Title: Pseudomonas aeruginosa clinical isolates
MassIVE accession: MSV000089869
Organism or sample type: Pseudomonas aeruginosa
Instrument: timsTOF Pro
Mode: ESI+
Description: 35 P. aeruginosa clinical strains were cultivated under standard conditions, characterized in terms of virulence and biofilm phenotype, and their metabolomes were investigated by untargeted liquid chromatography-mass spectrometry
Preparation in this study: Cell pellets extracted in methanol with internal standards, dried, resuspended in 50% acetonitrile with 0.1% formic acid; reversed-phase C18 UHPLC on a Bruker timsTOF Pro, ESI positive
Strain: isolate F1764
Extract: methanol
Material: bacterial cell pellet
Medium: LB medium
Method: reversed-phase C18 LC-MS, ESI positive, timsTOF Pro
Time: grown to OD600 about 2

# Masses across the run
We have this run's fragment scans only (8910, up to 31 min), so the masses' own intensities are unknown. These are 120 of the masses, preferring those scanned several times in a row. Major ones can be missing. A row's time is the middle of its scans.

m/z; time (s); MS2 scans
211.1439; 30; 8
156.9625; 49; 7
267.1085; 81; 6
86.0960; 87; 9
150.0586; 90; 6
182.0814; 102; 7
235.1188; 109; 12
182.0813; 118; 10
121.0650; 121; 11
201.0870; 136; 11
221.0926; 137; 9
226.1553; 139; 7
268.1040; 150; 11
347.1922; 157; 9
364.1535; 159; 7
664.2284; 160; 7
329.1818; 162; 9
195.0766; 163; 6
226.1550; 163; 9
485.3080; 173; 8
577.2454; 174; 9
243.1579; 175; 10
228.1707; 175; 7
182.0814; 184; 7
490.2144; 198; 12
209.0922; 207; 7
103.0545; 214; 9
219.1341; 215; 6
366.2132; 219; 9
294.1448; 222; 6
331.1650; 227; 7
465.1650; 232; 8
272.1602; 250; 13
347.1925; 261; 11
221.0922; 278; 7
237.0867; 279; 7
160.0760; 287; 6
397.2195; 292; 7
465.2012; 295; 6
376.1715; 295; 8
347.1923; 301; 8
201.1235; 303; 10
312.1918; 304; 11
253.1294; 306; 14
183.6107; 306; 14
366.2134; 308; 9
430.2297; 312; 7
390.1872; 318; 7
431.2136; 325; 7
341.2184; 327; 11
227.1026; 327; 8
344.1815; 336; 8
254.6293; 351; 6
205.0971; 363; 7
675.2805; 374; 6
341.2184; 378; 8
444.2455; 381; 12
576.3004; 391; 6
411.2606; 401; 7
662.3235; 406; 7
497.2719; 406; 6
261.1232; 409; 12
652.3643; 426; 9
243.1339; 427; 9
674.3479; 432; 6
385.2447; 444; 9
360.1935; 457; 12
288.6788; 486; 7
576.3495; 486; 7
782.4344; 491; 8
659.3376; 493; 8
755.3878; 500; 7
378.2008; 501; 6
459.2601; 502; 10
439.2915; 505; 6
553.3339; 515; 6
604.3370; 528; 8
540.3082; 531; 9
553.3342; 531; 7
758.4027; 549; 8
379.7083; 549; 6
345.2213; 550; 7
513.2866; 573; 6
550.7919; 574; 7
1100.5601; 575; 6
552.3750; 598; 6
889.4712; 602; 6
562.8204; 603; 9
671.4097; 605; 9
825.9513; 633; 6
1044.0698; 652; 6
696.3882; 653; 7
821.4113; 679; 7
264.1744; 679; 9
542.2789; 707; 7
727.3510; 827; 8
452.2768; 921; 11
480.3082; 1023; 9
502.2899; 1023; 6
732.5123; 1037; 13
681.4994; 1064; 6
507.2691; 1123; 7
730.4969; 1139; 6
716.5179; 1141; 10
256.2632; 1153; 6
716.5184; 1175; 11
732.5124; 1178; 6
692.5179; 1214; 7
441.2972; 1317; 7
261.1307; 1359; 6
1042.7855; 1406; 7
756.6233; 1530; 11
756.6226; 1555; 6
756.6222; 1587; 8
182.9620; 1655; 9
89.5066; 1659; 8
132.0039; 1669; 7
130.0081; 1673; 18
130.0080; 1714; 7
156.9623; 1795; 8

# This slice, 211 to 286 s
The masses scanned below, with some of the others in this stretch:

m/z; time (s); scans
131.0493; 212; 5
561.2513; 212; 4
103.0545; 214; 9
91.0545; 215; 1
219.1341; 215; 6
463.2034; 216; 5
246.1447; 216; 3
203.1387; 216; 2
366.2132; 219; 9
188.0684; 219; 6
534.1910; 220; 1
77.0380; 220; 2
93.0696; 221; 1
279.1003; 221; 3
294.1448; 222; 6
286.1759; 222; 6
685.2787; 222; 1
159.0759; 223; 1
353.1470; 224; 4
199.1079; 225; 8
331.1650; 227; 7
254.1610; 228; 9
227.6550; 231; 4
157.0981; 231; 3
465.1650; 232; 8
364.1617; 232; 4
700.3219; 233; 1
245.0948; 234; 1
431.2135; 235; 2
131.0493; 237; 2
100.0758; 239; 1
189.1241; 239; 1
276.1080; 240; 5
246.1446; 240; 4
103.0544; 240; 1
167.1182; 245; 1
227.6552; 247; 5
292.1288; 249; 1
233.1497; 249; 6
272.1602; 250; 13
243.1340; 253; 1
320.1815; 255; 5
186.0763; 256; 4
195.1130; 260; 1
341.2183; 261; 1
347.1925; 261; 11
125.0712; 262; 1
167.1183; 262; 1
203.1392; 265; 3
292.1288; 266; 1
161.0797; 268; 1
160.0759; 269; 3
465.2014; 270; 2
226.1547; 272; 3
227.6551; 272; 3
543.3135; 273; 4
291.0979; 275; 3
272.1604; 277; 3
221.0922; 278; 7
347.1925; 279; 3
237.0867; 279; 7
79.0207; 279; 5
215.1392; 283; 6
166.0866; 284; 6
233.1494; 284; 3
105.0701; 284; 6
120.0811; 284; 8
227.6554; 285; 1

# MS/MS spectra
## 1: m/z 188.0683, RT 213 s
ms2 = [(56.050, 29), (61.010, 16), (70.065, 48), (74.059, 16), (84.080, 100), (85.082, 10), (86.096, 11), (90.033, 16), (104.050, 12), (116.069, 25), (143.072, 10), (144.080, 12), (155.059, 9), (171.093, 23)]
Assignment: Ion formula probably C9H11NNaO2+. This ion alone may not settle the call.
Peaks:
m/z 56.050 C3H6N+
m/z 70.065 C4H8N+
m/z 74.059 C3H8NO+
m/z 84.080 C5H10N+
m/z 90.033 C6H4N+ (C3H7NaO2 lost)
m/z 104.050 C7H6N+ (C2H5NaO2 lost)

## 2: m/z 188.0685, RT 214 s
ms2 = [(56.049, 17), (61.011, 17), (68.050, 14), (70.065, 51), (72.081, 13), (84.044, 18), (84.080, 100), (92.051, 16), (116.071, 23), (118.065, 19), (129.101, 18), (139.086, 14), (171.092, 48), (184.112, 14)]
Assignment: Ion formula probably C9H11NNaO2+. A better scan would help confirm this.
Chance of each structure for C9H11NO2 [M+Na]+:
Methyl 2-(methylamino)benzoate, CNc1ccccc1C(=O)OC 25%
phenyl-Alanine, CC(Nc1ccccc1)C(=O)O 5%
something else 70%
Peaks:
m/z 56.049 C3H6N+
m/z 68.050 C4H6N+
m/z 70.065 C4H8N+
m/z 84.044 C4H6NO+
m/z 84.080 C5H10N+
m/z 116.071 C5H10NO2+ (C4HNa lost)
m/z 118.065 C8H8N+ (CH3NaO2 lost)

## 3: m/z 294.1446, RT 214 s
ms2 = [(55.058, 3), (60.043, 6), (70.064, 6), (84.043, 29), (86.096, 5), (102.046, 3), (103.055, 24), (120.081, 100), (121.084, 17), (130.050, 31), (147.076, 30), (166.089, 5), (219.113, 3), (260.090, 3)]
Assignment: Likely Phe-Gln, NC(=O)CCC(NC(=O)C(N)Cc1ccccc1)C(=O)O or a close isomer (C14H19N3O4, [M+H]+).
Peaks:
m/z 70.064 C4H8N+
m/z 86.096 C5H12N+
m/z 120.081 C8H10N+
m/z 130.050 C5H8NO3+
m/z 147.076 C5H11N2O3+

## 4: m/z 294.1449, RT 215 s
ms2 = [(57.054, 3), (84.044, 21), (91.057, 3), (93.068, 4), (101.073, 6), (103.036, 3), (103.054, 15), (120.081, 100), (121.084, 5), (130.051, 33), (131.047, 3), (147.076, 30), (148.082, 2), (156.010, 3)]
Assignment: Likely Phe-Gln, NC(=O)CCC(NC(=O)C(N)Cc1ccccc1)C(=O)O or a close isomer (C14H19N3O4, [M+H]+). Class: Carboxylic acids and derivatives.
Peaks:
m/z 84.044 C4H6NO+
m/z 103.054 C8H7+
m/z 120.081 C8H10N+
m/z 130.051 C5H8NO3+
m/z 147.076 C5H11N2O3+

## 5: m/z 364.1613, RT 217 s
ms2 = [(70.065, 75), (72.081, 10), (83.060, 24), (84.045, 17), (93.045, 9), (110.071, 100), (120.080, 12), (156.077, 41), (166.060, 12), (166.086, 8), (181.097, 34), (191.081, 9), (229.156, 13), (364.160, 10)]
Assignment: C16H22N5O5+; most likely C16H21N5O5 as [M+H]+. No structure assigned.
Chance of each structure:
O=C1CCC(C(=O)N2CCCC2C(=O)NC(Cc2cnc[nH]2)C(=O)O)N1 as [M+H]+ (in silico) 13%
NC(CCC(=O)O)C(=O)N1CCCC1C(=O)NC(Cc1cnc[nH]1)C(=O)O as [M+H-H2O]+ 8%
Pglu-his-pro, O=C1CCC(C(=O)NC(Cc2c[nH]cn2)C(=O)N2CCCC2C(=O)O)N1 as [M+H]+ 7%
C=C(NC(C)=O)C(=O)N1CCCC1C(=O)NC(Cc1cnc[nH]1)C(=O)O as [M+H]+ (in silico) 3%
something else 69%
Peaks:
m/z 70.065 C4H8N+
m/z 72.081 C4H10N+
m/z 83.060 C4H7N2+
m/z 84.045 C4H6NO+
m/z 93.045 C5H5N2+
m/z 110.071 C5H8N3+
m/z 156.077 C6H10N3O2+
m/z 166.086 C9H12NO2+
m/z 181.097 C9H13N2O2+
m/z 191.081 C10H11N2O2+
m/z 364.160 C16H22N5O5+ (precursor)

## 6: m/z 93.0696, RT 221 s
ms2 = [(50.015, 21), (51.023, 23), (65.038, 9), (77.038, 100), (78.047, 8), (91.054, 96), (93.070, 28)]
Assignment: Ion formula C7H9+; adduct and structure open.
Peaks:
m/z 50.015 C4H2+•
m/z 51.023 C4H3+ (C3H6 lost)
m/z 65.038 C5H5+ (C2H4 lost)
m/z 77.038 C6H5+ (CH4 lost)
m/z 93.070 C7H9+ (precursor)

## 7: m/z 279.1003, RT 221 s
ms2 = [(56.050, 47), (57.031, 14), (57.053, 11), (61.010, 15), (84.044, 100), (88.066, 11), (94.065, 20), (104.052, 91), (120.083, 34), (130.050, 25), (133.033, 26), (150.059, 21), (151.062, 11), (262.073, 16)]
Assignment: Tentatively gamma-Glutamylmethionine, CSCCC(NC(=O)CCC(N)C(=O)O)C(=O)O (C10H18N2O5S, [M+H]+). Class: Carboxylic acids and derivatives.
Chance of each structure for C10H18N2O5S [M+H]+:
gamma-Glutamylmethionine, CSCCC(NC(=O)CCC(N)C(=O)O)C(=O)O 59%
Met-Glu, CSCCC(N)C(=O)NC(CCC(=O)O)C(=O)O 4%
something else 37%
Peaks:
m/z 56.050 C3H6N+
m/z 61.010 C2H5S+
m/z 84.044 C4H6NO+
m/z 94.065 C6H8N+
m/z 104.052 C4H10NS+
m/z 130.050 C5H8NO3+
m/z 133.033 C5H9O2S+
m/z 150.059 C5H12NO2S+
m/z 151.062 C8H9NO2+•
m/z 262.073 C10H16NO5S+ (NH3 lost)

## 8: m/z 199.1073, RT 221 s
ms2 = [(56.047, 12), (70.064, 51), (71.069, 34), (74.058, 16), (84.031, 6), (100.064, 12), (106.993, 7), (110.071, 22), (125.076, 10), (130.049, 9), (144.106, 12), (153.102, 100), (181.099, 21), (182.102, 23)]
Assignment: C9H15N2O3+; most likely C9H14N2O3 as [M+H]+. No structure assigned.

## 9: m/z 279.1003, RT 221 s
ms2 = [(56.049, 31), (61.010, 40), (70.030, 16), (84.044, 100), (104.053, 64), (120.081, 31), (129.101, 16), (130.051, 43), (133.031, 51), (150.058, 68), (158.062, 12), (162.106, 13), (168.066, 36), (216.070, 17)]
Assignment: Likely gamma-Glutamylmethionine, CSCCC(NC(=O)CCC(N)C(=O)O)C(=O)O (C10H18N2O5S, [M+H]+). Class: Carboxylic acids and derivatives.
Chance of each structure for C10H18N2O5S [M+H]+:
gamma-Glutamylmethionine, CSCCC(NC(=O)CCC(N)C(=O)O)C(=O)O 74%
something else 26%
Peaks:
m/z 56.049 C3H6N+
m/z 84.044 C4H6NO+
m/z 104.053 C4H10NS+
m/z 120.081 C8H10N+
m/z 129.101 C6H13N2O+
m/z 150.058 C5H12NO2S+
m/z 168.066 C8H10NO3+
m/z 216.070 C9H14NO3S+ (CH5NO2 lost)

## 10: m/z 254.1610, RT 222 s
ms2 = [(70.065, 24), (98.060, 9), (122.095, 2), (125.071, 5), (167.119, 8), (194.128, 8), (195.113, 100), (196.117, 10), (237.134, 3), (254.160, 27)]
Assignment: Tentatively Verpacamide A, NC(N)=NCCCC1NC(=O)C2CCCN2C1=O or a related isomer (C11H19N5O2, [M+H]+). Class: Carboxylic acids and derivatives.
Peaks:
m/z 70.065 C4H8N+
m/z 98.060 C5H8NO+
m/z 125.071 C6H9N2O+
m/z 167.119 C9H15N2O+ (C2H5N3O lost)
m/z 194.128 C10H16N3O+ (CH4N2O lost)
m/z 195.113 C10H15N2O2+ (CH5N3 lost)
m/z 254.160 C11H20N5O2+ (precursor)

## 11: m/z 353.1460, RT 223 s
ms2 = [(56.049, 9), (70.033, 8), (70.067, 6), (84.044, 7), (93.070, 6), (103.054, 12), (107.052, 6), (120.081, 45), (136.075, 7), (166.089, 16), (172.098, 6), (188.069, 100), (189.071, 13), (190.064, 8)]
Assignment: Ion formula probably C18H22N2NaO4+.
Peaks:
m/z 56.049 C3H6N+
m/z 84.044 C4H6NO+
m/z 93.070 C7H9+
m/z 103.054 C8H7+
m/z 120.081 C8H10N+
m/z 136.075 C8H10NO+
m/z 172.098 C8H14NO3+
m/z 188.069 C9H11NNaO2+
m/z 190.064 C14H8N+

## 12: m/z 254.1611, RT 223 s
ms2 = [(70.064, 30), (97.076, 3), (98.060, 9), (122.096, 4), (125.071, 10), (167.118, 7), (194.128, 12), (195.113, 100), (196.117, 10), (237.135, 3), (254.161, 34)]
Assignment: Tentatively Verpacamide A, NC(N)=NCCCC1NC(=O)C2CCCN2C1=O or a related isomer (C11H19N5O2, [M+H]+). Class: Carboxylic acids and derivatives.
Peaks:
m/z 70.064 C4H8N+
m/z 98.060 C5H8NO+
m/z 122.096 C8H12N+
m/z 125.071 C6H9N2O+
m/z 167.118 C9H15N2O+ (C2H5N3O lost)
m/z 194.128 C10H16N3O+ (CH4N2O lost)
m/z 195.113 C10H15N2O2+ (CH5N3 lost)
m/z 254.161 C11H20N5O2+ (precursor)

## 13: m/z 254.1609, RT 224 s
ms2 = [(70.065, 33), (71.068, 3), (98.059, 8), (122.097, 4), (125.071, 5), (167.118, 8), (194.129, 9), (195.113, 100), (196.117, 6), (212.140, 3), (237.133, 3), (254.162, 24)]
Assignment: Tentatively Verpacamide A, NC(N)=NCCCC1NC(=O)C2CCCN2C1=O or a related isomer (C11H19N5O2, [M+H]+).
Peaks:
m/z 70.065 C4H8N+
m/z 98.059 C5H8NO+
m/z 122.097 C8H12N+
m/z 125.071 C6H9N2O+
m/z 167.118 C9H15N2O+ (C2H5N3O lost)
m/z 194.129 C10H16N3O+ (CH4N2O lost)
m/z 195.113 C10H15N2O2+ (CH5N3 lost)
m/z 254.162 C11H20N5O2+ (precursor)

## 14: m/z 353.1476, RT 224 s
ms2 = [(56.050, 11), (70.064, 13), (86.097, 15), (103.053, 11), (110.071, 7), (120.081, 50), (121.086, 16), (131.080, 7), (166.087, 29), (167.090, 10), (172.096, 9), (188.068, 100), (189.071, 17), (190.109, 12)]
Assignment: Likely Phenylalanine, NC(Cc1ccccc1)C(=O)O (C9H11NO2, [2M+Na]+). Class: Carboxylic acids and derivatives. This ion alone may not settle the call.
Peaks:
m/z 56.050 C3H6N+
m/z 70.064 C4H8N+
m/z 86.097 C5H12N+
m/z 103.053 C8H7+
m/z 120.081 C8H10N+ phenylalanine immonium
m/z 166.087 C9H12NO2+
m/z 188.068 C9H11NNaO2+
m/z 190.109 C11H14N2O+•

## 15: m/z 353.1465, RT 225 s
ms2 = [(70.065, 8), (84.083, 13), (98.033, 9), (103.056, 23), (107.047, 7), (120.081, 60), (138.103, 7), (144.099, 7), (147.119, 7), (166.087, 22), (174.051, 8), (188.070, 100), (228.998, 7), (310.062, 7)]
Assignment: Likely Phenylalanine, NC(Cc1ccccc1)C(=O)O (C9H11NO2, [2M+Na]+). Class: Carboxylic acids and derivatives. This ion alone may not settle the call.
Peaks:
m/z 70.065 C4H8N+
m/z 107.047 C5H8NaO+
m/z 120.081 C8H10N+ phenylalanine immonium
m/z 166.087 C9H12NO2+
m/z 188.070 C11H10NO2+

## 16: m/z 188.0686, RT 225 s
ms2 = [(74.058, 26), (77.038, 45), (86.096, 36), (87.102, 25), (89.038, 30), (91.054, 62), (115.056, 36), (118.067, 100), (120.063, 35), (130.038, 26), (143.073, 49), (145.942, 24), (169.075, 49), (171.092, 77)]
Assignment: Appears at about the same time as scan 14, and together they fit one molecule, C9H11NO2, as [2M+Na]+ there and [M+Na]+ here. So this ion is probably C9H11NNaO2+.

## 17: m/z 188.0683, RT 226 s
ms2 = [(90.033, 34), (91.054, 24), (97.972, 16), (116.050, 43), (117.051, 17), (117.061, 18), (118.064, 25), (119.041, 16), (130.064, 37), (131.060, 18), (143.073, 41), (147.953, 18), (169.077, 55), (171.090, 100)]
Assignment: Comes out with scan 14, and together they fit one molecule, C9H11NO2, as [2M+Na]+ there and [M+Na]+ here. So this ion is probably C9H11NNaO2+.

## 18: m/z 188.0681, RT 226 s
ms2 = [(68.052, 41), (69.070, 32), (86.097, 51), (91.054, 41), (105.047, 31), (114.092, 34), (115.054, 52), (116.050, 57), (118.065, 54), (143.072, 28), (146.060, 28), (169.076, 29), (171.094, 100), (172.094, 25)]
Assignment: Comes out with scan 14, and together they fit one molecule, C9H11NO2, as [2M+Na]+ there and [M+Na]+ here. The ion is then C9H11NNaO2+.

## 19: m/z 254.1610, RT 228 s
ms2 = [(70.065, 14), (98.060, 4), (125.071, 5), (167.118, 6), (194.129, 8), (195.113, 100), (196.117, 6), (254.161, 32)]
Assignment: Tentatively Verpacamide A, NC(N)=NCCCC1NC(=O)C2CCCN2C1=O or a related isomer (C11H19N5O2, [M+H]+). Class: Carboxylic acids and derivatives.
Peaks:
m/z 70.065 C4H8N+
m/z 98.060 C5H8NO+
m/z 125.071 C6H9N2O+
m/z 167.118 C9H15N2O+ (C2H5N3O lost)
m/z 194.129 C10H16N3O+ (CH4N2O lost)
m/z 195.113 C10H15N2O2+ (CH5N3 lost)
m/z 254.161 C11H20N5O2+ (precursor)

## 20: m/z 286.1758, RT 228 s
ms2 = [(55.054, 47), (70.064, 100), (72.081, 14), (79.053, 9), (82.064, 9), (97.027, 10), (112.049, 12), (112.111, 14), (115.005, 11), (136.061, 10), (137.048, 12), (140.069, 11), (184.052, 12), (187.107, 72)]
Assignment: C13H24N3O4+; most likely C13H23N3O4 as [M+H]+. No structure assigned. Class: Carboxylic acids and derivatives.
Chance of each structure for C13H23N3O4 [M+H]+:
Val-Pro-Ala, CC(NC(=O)C1CCCN1C(=O)C(N)C(C)C)C(=O)O 7%
COC(=O)CNC(=O)C1CCCN1C(=O)C(N)C(C)C (in silico) 4%
something else 89%
Peaks:
m/z 55.054 C4H7+
m/z 70.064 C4H8N+
m/z 72.081 C4H10N+
m/z 97.027 C3H3N3O+•
m/z 112.111 C7H14N+
m/z 136.061 C4H10NO4+
m/z 137.048 C7H7NO2+•

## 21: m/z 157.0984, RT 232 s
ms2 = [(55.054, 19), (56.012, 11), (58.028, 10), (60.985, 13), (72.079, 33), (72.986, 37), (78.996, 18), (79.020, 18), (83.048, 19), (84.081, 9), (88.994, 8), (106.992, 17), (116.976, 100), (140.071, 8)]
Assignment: Small ions: 84.081 C5H10N+, 55.054 C4H7+.

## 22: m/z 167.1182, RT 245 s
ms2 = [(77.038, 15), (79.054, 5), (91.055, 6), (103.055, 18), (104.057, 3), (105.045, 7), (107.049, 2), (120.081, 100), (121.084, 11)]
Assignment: Ion formula C9H15N2O+; adduct and structure open.
Peaks:
m/z 77.038 C6H5+ (C3H10N2O lost)
m/z 79.054 C6H7+ (C3H8N2O lost)
m/z 91.055 C7H7+ (C2H8N2O lost)
m/z 103.055 C8H7+
m/z 105.045 C6H5N2+
m/z 120.081 C8H10N+ (CH5NO lost)

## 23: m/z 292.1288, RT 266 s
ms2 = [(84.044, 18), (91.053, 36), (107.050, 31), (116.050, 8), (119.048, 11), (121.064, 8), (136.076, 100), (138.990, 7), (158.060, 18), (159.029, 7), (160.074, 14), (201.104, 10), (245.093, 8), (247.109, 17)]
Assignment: Ion formula probably C14H18N3O4+. Class: Carboxylic acids and derivatives.
Peaks:
m/z 84.044 C4H6NO+
m/z 91.053 C7H7+
m/z 107.050 C7H7O+
m/z 116.050 C8H6N+
m/z 119.048 C8H7O+
m/z 121.064 C8H9O+
m/z 136.076 C8H10NO+
m/z 158.060 C10H8NO+
m/z 245.093 C13H13N2O3+ (CH5NO lost)
m/z 247.109 C13H15N2O3+ (CH3NO lost)

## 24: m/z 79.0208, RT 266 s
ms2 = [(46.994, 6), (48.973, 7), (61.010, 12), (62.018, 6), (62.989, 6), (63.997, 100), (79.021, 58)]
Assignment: Likely Dimethyl sulfoxide, C[S+](C)[O-] (C2H6OS, [M+H]+).
Chance of each structure for C2H6OS [M+H]+:
Dimethyl sulfoxide, C[S+](C)[O-] 78%
something else 22%
Peaks:
m/z 46.994 CH3S+ (CH4O lost)
m/z 48.973 HOS+ (C2H6 lost)
m/z 62.989 CH3OS+ (CH4 lost)
m/z 79.021 C2H7OS+ (precursor)

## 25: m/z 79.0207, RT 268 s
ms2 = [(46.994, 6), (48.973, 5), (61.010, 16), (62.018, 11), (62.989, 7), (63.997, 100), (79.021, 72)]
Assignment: Likely Dimethyl sulfoxide, C[S+](C)[O-] (C2H6OS, [M+H]+).
Chance of each structure for C2H6OS [M+H]+:
Dimethyl sulfoxide, C[S+](C)[O-] 78%
something else 22%
Peaks:
m/z 46.994 CH3S+ (CH4O lost)
m/z 61.010 C2H5S+ (H2O lost)
m/z 62.989 CH3OS+ (CH4 lost)
m/z 79.021 C2H7OS+ (precursor)

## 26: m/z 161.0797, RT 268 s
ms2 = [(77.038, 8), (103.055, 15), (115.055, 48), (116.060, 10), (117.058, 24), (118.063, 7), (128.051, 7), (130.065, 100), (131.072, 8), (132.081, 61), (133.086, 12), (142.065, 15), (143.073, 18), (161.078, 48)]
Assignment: No annotation.

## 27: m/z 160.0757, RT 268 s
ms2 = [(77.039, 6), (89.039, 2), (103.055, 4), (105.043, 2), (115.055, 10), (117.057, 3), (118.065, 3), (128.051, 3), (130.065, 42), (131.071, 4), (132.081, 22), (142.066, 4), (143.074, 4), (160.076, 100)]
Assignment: Tentatively quinolin-4-ylmethanol, OCc1ccnc2ccccc12 (C10H9NO, [M+H]+). Class: Quinolines and derivatives.
Chance of each structure for C10H9NO [M+H]+:
quinolin-4-ylmethanol, OCc1ccnc2ccccc12 59%
something else 41%
Peaks:
m/z 77.039 C6H5+ (C4H5NO lost)
m/z 89.039 C7H5+ (C3H5NO lost)
m/z 103.055 C8H7+ (C2H3NO lost)
m/z 115.055 C9H7+ (CH3NO lost)
m/z 118.065 C8H8N+ (C2H2O lost)
m/z 130.065 C9H8N+ (CH2O lost)
m/z 132.081 C9H10N+ (CO lost)
m/z 142.066 C10H8N+ (H2O lost)
m/z 143.074 C10H9N+•
m/z 160.076 C10H10NO+ (precursor)

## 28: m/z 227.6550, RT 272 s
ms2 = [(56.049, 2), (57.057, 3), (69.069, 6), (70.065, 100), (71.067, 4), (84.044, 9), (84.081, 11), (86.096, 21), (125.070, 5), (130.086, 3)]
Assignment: Unknown.

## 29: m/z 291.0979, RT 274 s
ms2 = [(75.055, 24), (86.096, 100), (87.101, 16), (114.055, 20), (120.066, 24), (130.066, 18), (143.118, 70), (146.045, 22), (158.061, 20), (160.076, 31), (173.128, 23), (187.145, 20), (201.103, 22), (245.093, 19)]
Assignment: Ion formula probably C14H15N2O5+. A better scan would help confirm this.

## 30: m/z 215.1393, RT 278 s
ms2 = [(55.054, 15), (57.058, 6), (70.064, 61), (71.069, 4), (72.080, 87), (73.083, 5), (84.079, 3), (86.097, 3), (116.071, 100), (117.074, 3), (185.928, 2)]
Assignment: Level 2: Valylproline | C10H18N2O3 | [M+H]+ | CC(C)C(N)C(=O)N1CCCC1C(=O)O.
Peaks:
m/z 55.054 C4H7+
m/z 70.064 C4H8N+ pyrrolinium (proline/pyrrolidine immonium)
m/z 72.080 C4H10N+ valine immonium
m/z 86.097 C5H12N+
m/z 116.071 C5H10NO2+ (C5H9NO lost)

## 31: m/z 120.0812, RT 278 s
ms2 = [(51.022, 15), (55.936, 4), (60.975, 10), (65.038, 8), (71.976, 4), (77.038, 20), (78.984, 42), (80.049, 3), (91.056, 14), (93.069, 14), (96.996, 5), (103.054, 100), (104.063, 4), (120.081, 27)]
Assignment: Ion formula C8H10N+; adduct and structure open. May be an in-source fragment.
Peaks:
m/z 65.038 C5H5+ (C3H5N lost)
m/z 77.038 C6H5+ (C2H5N lost)
m/z 93.069 C7H9+ (HCN lost)
m/z 103.054 C8H7+ (NH3 lost)
m/z 120.081 C8H10N+ (precursor)

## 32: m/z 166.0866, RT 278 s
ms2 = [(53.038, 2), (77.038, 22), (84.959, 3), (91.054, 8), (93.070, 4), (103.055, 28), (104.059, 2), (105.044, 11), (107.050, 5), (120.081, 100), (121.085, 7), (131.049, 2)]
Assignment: C9H11NO2, seen as [M+H]+; assigned to Phenylalanine, NC(Cc1ccccc1)C(=O)O. Class: Carboxylic acids and derivatives.
Chance of each structure for C9H11NO2 [M+H]+:
Phenylalanine, NC(Cc1ccccc1)C(=O)O 93%
something else 7%
Peaks:
m/z 77.038 C6H5+ phenyl
m/z 91.054 C7H7+ benzyl/tropylium
m/z 103.055 C8H7+ (CH5NO2 lost)
m/z 107.050 C7H7O+ (C2H5NO lost)
m/z 120.081 C8H10N+ phenylalanine immonium

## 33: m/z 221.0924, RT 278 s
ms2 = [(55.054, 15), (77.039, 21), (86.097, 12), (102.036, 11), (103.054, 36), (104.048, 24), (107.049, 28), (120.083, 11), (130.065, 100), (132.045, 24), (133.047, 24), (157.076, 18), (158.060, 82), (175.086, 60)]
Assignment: Ion formula C11H13N2O3+; adduct and structure open.
Chance of each structure for C11H12N2O3 [M+H]+:
2-hydroxy-tryptophan, NC(Cc1c(O)[nH]c2ccccc12)C(=O)O 14%
Oxindolylalanine, NC(CC1C(=O)Nc2ccccc21)C(=O)O 5%
NC(=O)C1CCC(=O)c2cccc(O)c2N1 5%
something else 76%
Peaks:
m/z 55.054 C4H7+
m/z 77.039 C6H5+
m/z 103.054 C8H7+
m/z 107.049 C7H7O+
m/z 130.065 C9H8N+ (C2H5NO3 lost)
m/z 132.045 C8H6NO+ (C3H7NO2 lost)
m/z 157.076 C10H9N2+ (CH2O2 + H2O lost)
m/z 158.060 C10H8NO+ (CH5NO2 lost)
m/z 175.086 C10H11N2O+ (CH2O2 lost)

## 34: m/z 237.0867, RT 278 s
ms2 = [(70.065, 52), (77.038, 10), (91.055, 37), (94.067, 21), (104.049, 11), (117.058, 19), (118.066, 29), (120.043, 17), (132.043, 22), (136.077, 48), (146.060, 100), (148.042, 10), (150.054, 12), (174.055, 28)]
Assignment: [M+H]+ of C11H12N2O4. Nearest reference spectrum Formylkynurenine, NC(CC(=O)c1ccccc1NC=O)C(=O)O; the fit is partial, so an isomer is as likely. (Organic oxygen compounds > Organooxygen compounds).
Peaks:
m/z 70.065 C4H8N+
m/z 91.055 C7H7+
m/z 104.049 C7H6N+
m/z 118.066 C8H8N+
m/z 132.043 C8H6NO+
m/z 136.077 C8H10NO+
m/z 146.060 C9H8NO+ (C2H5NO3 lost)
m/z 174.055 C10H8NO2+ (CH5NO2 lost)

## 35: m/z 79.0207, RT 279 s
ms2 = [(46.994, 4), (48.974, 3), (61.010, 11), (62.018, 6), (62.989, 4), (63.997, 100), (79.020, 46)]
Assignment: Likely Dimethyl sulfoxide, C[S+](C)[O-] (C2H6OS, [M+H]+).
Chance of each structure for C2H6OS [M+H]+:
Dimethyl sulfoxide, C[S+](C)[O-] 78%
something else 22%
Peaks:
m/z 46.994 CH3S+ (CH4O lost)
m/z 61.010 C2H5S+ (H2O lost)
m/z 79.020 C2H7OS+ (precursor)

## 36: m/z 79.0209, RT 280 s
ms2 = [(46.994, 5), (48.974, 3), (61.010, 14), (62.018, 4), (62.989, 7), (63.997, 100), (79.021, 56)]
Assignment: Likely Dimethyl sulfoxide, C[S+](C)[O-] (C2H6OS, [M+H]+).
Chance of each structure for C2H6OS [M+H]+:
Dimethyl sulfoxide, C[S+](C)[O-] 78%
something else 22%
Peaks:
m/z 46.994 CH3S+ (CH4O lost)
m/z 61.010 C2H5S+ (H2O lost)
m/z 62.989 CH3OS+ (CH4 lost)
m/z 79.021 C2H7OS+ (precursor)

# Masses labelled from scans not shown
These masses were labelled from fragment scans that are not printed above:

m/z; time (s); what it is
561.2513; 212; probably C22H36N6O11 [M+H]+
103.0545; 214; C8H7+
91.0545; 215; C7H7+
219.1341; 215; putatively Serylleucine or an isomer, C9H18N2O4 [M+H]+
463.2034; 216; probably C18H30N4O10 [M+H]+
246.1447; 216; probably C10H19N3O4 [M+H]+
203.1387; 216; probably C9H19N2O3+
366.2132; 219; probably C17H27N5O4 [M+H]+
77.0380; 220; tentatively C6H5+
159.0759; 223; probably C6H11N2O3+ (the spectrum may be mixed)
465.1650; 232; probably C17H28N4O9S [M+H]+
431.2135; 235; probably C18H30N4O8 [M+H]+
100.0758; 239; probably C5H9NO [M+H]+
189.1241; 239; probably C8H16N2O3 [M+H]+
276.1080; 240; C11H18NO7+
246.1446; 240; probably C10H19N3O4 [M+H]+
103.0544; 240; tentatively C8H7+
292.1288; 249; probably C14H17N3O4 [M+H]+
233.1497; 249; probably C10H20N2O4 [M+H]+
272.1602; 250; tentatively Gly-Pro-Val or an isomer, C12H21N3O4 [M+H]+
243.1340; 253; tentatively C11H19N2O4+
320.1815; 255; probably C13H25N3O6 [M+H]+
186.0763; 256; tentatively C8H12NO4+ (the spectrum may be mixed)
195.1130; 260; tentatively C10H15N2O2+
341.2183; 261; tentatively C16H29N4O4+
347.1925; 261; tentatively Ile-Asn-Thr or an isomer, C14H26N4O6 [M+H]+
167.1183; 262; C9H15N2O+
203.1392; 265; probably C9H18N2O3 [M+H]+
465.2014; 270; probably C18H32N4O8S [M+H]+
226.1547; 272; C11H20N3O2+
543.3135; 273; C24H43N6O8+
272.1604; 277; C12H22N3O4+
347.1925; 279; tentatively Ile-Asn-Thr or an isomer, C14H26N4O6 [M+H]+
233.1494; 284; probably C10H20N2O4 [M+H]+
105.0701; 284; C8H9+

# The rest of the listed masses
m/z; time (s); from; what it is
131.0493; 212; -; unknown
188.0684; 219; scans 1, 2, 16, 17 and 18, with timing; probably [M+Na]+ of the molecule that gives 353.1470 (likely Phenylalanine)
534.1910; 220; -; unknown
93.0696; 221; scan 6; C7H9+
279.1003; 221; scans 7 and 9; likely gamma-Glutamylmethionine, C10H18N2O5S [M+H]+
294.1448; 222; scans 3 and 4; likely Phe-Gln or an isomer, C14H19N3O4 [M+H]+
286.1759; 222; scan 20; probably C13H23N3O4 [M+H]+
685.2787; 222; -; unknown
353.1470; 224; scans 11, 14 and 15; likely Phenylalanine, C9H11NO2 [2M+Na]+
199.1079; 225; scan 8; probably C9H14N2O3 [M+H]+
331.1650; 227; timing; probably [2M+H]+ of the molecule that gives 353.1470 (likely Phenylalanine)
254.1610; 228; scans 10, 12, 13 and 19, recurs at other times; tentatively Verpacamide A or an isomer, C11H19N5O2 [M+H]+ (perhaps background, or a peak's tail)
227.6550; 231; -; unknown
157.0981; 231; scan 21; unknown
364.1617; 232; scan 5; probably C16H21N5O5 [M+H]+
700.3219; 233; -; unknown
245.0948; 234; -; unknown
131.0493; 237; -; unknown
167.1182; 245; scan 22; C9H15N2O+
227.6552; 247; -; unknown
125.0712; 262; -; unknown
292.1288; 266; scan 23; tentatively C14H18N3O4+
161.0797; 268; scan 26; unknown
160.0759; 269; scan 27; tentatively quinolin-4-ylmethanol, C10H9NO [M+H]+
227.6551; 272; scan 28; unknown
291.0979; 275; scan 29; tentatively C14H15N2O5+
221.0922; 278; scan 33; C11H13N2O3+
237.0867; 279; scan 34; tentatively Formylkynurenine or an isomer, C11H12N2O4 [M+H]+
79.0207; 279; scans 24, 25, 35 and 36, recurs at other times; likely Dimethyl sulfoxide, C2H6OS [M+H]+, usually a lab contaminant (perhaps background, or a peak's tail)
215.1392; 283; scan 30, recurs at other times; putatively Valylproline, C10H18N2O3 [M+H]+ (perhaps background, or a peak's tail)
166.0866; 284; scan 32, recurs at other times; Phenylalanine, C9H11NO2 [M+H]+ (perhaps background, or a peak's tail)
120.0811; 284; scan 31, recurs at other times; C8H10N+ (perhaps background, or a peak's tail)
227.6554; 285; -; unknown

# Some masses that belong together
- At 224 s, 3 masses probably come from one molecule, likely Phenylalanine (C9H11NO2): 353.1470 [2M+Na]+, 188.0684 [M+Na]+ and 331.1650 [2M+H]+.